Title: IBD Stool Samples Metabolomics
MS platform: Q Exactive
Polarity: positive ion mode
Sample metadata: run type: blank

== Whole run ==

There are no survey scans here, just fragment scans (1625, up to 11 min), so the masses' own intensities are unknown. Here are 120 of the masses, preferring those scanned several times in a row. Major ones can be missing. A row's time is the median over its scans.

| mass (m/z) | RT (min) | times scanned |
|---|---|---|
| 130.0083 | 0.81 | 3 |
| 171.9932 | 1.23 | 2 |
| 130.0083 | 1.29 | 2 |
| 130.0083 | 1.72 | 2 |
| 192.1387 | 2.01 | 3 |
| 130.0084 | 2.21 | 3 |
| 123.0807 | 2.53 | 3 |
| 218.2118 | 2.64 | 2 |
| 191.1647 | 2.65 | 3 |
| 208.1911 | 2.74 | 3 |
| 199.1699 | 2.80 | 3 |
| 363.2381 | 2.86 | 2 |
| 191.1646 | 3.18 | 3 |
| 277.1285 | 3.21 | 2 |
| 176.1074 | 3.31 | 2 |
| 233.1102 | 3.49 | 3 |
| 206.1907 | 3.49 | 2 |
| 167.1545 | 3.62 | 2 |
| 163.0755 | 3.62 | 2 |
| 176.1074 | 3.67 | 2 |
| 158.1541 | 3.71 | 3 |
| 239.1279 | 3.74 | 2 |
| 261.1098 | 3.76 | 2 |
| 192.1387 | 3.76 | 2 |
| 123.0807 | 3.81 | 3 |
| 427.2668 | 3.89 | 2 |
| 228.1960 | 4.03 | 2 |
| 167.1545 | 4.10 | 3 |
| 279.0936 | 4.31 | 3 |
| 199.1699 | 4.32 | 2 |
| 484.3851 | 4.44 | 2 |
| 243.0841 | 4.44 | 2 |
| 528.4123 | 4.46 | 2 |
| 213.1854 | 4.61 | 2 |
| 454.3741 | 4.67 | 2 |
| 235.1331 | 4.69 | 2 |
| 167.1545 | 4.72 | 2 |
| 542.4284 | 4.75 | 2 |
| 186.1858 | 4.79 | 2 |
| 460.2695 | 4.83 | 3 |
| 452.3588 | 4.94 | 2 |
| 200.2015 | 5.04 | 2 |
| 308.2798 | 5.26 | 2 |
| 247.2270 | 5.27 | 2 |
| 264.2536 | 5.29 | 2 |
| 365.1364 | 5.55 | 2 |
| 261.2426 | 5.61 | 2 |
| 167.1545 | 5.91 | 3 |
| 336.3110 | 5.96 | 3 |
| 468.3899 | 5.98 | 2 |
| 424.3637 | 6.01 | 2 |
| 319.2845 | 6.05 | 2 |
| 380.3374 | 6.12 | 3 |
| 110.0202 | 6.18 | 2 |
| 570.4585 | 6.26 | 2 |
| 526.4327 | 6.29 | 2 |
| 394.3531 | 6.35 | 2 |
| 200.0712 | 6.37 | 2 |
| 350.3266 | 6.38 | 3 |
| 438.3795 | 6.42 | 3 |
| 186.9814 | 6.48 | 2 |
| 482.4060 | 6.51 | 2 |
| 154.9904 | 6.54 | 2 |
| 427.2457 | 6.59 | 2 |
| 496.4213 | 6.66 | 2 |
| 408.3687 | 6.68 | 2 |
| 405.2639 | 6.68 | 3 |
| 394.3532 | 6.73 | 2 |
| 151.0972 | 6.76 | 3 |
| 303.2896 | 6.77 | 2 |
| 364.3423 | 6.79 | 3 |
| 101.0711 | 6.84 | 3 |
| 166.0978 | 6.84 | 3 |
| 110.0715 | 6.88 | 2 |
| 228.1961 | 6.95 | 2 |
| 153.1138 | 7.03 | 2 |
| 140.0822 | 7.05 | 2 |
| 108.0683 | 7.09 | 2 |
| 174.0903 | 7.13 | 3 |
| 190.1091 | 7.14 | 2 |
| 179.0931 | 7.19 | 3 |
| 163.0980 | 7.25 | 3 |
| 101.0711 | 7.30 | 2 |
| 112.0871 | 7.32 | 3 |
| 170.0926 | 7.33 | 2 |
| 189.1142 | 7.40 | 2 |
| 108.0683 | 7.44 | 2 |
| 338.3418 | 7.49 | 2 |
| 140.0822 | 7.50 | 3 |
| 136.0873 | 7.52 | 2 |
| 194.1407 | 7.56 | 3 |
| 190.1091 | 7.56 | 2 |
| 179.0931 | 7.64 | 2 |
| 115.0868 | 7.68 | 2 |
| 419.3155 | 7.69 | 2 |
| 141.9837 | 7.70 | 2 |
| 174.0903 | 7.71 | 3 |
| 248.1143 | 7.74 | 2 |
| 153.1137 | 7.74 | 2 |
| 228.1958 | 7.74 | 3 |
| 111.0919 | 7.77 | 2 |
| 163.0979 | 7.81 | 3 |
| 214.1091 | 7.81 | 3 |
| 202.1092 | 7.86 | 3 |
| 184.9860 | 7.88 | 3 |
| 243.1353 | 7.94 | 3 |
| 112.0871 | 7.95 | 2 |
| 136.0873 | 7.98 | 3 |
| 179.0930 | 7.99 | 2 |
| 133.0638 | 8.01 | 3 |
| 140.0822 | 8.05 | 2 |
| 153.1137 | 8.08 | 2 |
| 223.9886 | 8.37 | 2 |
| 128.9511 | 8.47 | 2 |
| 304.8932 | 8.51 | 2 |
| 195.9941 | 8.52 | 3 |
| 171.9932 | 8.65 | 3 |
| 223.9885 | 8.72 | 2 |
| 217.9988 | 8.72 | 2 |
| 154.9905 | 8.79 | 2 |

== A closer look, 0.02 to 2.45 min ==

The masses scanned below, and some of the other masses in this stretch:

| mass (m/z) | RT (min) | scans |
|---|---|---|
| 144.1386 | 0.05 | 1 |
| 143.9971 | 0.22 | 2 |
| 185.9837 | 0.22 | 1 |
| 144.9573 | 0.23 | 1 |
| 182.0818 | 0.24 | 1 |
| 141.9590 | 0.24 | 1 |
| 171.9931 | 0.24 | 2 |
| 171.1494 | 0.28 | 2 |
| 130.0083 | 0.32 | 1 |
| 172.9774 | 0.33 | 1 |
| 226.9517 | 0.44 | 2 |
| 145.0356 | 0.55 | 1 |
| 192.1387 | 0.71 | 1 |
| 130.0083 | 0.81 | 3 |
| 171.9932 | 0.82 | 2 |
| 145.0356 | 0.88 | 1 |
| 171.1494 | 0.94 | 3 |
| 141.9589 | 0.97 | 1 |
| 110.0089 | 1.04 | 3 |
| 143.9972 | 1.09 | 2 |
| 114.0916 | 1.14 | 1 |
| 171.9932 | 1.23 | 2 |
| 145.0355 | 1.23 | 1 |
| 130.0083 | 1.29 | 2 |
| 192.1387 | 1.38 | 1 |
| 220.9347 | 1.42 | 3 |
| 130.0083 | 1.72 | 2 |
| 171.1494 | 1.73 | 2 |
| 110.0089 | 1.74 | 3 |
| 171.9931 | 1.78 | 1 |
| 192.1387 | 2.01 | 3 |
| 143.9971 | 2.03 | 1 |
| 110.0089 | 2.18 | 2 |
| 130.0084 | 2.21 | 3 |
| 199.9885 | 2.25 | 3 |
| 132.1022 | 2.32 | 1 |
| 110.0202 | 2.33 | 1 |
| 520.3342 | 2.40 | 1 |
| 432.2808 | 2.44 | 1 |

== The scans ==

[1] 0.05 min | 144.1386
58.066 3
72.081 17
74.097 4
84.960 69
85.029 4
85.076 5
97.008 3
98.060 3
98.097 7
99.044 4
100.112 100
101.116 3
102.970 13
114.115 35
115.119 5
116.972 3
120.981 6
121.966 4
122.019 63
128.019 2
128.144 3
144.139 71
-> Ion formula C8H18NO+; adduct and structure open.

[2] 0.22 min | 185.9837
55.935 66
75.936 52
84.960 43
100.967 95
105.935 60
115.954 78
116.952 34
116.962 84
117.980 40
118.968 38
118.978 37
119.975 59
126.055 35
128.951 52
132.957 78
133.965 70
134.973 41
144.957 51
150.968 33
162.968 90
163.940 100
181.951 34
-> Reads as inorganic or metal-containing ion.

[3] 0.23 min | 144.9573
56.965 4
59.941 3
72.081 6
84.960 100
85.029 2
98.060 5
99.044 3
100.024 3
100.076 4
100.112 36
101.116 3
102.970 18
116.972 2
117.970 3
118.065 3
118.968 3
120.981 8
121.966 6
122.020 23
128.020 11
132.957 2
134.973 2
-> Reads as inorganic or metal-containing ion.

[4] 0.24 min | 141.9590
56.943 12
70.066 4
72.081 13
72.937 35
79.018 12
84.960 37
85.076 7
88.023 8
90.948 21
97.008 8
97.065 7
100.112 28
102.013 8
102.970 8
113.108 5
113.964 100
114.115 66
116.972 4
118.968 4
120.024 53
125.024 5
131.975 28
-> Reads as inorganic or metal-containing ion.

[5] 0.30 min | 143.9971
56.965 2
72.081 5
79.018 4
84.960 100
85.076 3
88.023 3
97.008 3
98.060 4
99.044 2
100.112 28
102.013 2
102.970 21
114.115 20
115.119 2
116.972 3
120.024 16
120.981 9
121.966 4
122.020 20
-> Reads as inorganic or metal-containing ion. A better scan would help confirm this.

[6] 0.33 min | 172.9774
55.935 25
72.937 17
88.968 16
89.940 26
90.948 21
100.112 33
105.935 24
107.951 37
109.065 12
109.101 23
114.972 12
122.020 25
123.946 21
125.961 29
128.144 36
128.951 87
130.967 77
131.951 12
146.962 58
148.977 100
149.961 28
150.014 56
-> Reads as inorganic or metal-containing ion.

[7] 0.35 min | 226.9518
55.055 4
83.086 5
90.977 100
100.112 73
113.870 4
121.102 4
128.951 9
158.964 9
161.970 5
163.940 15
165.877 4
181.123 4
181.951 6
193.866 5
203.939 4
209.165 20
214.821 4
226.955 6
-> Reads as salt cluster ion.

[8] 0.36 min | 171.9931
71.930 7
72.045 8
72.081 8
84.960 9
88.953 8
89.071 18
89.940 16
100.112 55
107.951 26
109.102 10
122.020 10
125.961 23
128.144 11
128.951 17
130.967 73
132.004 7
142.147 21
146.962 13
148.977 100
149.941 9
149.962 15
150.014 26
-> Reads as inorganic or metal-containing ion.

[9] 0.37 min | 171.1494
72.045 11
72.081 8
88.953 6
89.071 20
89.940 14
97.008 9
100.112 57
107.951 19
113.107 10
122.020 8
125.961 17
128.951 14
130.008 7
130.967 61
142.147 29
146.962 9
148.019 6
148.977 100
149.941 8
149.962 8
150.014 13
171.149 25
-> Ion C9H19N2O+, likely [M+H]+ of C9H18N2O; structure open. Some main peaks are unassigned, so the spectrum may be mixed.

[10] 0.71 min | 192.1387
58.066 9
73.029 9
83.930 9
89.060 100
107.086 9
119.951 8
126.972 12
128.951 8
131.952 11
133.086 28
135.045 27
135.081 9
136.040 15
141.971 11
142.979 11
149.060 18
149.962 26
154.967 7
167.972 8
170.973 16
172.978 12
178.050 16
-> Ion formula C12H18NO+; adduct and structure open. A better scan would help confirm this. Some main peaks are unassigned, so the spectrum may be mixed.

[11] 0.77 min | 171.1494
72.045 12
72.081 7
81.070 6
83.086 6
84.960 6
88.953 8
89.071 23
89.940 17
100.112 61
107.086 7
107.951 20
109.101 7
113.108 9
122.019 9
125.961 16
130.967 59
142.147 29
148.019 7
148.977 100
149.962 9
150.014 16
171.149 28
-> Ion C9H19N2O+, likely [M+H]+ of C9H18N2O; structure open. Some main peaks are unassigned, so the spectrum may be mixed.

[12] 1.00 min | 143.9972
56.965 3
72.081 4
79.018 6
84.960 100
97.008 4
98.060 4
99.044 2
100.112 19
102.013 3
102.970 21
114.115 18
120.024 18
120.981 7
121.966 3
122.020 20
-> Small ions: 79.018 C5H3O+.

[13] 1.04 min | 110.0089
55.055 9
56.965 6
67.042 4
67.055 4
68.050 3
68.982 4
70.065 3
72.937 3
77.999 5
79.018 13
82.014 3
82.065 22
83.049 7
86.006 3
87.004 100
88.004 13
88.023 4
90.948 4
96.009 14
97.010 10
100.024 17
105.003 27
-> Probably not a sample metabolite as such: magnesium adduct ion, MgC3H4NO2+.

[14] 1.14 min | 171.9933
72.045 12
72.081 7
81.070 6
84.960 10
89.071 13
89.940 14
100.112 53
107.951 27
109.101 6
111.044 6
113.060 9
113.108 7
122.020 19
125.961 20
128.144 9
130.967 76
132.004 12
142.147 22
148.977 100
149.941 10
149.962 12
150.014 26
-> Reads as inorganic or metal-containing ion.

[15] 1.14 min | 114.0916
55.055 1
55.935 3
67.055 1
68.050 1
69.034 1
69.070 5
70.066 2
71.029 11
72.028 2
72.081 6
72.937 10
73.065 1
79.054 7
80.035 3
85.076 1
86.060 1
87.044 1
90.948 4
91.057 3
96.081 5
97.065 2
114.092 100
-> Ion formula C6H12NO+; adduct and structure open. A better scan would help confirm this.

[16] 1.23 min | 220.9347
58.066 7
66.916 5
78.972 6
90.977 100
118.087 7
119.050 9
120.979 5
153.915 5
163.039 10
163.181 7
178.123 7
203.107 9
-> Reads as inorganic or metal-containing ion.

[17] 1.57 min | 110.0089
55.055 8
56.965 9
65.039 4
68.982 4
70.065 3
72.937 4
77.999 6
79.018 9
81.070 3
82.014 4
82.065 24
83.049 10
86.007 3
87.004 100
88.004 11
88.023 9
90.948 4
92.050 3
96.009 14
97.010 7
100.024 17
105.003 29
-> Probably not a sample metabolite as such: magnesium adduct ion, MgC3H4NO2+.

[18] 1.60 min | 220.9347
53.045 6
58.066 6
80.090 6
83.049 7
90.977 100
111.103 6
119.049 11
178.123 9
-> Unassigned.

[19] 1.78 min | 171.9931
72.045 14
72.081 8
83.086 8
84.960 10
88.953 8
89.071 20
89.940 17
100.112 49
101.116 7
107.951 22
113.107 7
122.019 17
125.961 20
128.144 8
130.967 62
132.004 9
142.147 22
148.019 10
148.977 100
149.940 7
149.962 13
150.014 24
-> Reads as inorganic or metal-containing ion.

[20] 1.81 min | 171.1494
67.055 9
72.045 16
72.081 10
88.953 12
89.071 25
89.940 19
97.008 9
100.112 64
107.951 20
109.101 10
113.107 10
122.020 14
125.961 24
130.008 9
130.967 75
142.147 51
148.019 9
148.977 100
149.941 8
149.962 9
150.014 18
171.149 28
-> Ion C9H19N2O+, likely [M+H]+ of C9H18N2O; structure open. Some main peaks are unassigned, so the spectrum may be mixed.

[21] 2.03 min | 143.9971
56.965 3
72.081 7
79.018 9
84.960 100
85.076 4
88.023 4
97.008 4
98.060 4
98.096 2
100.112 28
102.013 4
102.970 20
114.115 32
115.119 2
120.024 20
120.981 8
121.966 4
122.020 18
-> Small ions: 79.018 C5H3O+.

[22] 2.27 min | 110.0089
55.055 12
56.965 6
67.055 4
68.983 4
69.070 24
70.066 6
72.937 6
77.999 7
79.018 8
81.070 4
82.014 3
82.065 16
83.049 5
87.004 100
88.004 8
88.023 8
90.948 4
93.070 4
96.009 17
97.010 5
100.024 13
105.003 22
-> Probably not a sample metabolite as such: magnesium adduct ion, MgC3H4NO2+.

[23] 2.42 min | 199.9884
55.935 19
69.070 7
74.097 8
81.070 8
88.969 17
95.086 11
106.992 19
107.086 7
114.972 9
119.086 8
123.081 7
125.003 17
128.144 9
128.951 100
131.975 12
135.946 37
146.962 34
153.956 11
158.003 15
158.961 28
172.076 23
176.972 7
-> Reads as inorganic or metal-containing ion.

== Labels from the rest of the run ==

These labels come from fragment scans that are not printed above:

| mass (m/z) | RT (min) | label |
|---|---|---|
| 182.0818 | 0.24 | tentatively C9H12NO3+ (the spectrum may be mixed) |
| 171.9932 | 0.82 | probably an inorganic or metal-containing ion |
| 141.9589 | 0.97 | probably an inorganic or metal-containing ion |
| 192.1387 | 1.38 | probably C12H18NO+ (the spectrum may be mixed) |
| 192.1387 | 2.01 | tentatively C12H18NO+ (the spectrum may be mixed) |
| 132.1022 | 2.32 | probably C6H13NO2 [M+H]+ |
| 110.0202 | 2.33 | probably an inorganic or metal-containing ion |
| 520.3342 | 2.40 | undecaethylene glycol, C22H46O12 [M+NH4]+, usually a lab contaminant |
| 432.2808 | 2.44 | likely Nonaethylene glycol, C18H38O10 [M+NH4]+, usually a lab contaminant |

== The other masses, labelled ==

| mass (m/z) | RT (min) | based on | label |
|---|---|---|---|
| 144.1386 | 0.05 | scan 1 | probably C8H18NO+ |
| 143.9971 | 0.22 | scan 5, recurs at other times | probably an inorganic or metal-containing ion (perhaps background, or a peak's tail) |
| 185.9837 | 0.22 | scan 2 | probably an inorganic or metal-containing ion |
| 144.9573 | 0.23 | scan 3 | probably an inorganic or metal-containing ion |
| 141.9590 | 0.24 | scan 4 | probably an inorganic or metal-containing ion |
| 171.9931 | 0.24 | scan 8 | probably an inorganic or metal-containing ion |
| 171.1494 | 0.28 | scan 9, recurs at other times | probably C9H18N2O [M+H]+ (the spectrum may be mixed) (perhaps background, or a peak's tail) |
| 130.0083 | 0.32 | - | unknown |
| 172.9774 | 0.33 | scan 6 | probably an inorganic or metal-containing ion |
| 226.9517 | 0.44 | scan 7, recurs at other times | probably a salt cluster ion (perhaps background, or a peak's tail) |
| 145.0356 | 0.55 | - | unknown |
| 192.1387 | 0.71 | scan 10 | probably C12H18NO+ (the spectrum may be mixed) |
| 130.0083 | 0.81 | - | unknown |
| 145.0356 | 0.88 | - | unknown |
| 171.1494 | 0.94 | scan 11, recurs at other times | probably C9H18N2O [M+H]+ (the spectrum may be mixed) (perhaps background, or a peak's tail) |
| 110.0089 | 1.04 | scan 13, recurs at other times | probably a magnesium adduct ion (perhaps background, or a peak's tail) |
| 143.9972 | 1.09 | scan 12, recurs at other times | unknown (perhaps background, or a peak's tail) |
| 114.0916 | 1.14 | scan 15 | probably C6H12NO+ |
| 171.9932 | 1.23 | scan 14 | probably an inorganic or metal-containing ion |
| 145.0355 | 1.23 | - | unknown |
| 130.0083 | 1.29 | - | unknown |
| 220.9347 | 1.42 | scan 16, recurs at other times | probably an inorganic or metal-containing ion (perhaps background, or a peak's tail) |
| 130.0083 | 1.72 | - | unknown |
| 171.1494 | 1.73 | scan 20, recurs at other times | probably C9H18N2O [M+H]+ (the spectrum may be mixed) (perhaps background, or a peak's tail) |
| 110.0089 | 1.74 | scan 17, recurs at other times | probably a magnesium adduct ion (perhaps background, or a peak's tail) |
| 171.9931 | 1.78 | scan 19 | probably an inorganic or metal-containing ion |
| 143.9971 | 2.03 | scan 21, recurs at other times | unknown (perhaps background, or a peak's tail) |
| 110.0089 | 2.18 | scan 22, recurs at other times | probably a magnesium adduct ion (perhaps background, or a peak's tail) |
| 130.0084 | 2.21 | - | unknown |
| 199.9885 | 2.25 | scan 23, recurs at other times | probably an inorganic or metal-containing ion (perhaps background, or a peak's tail) |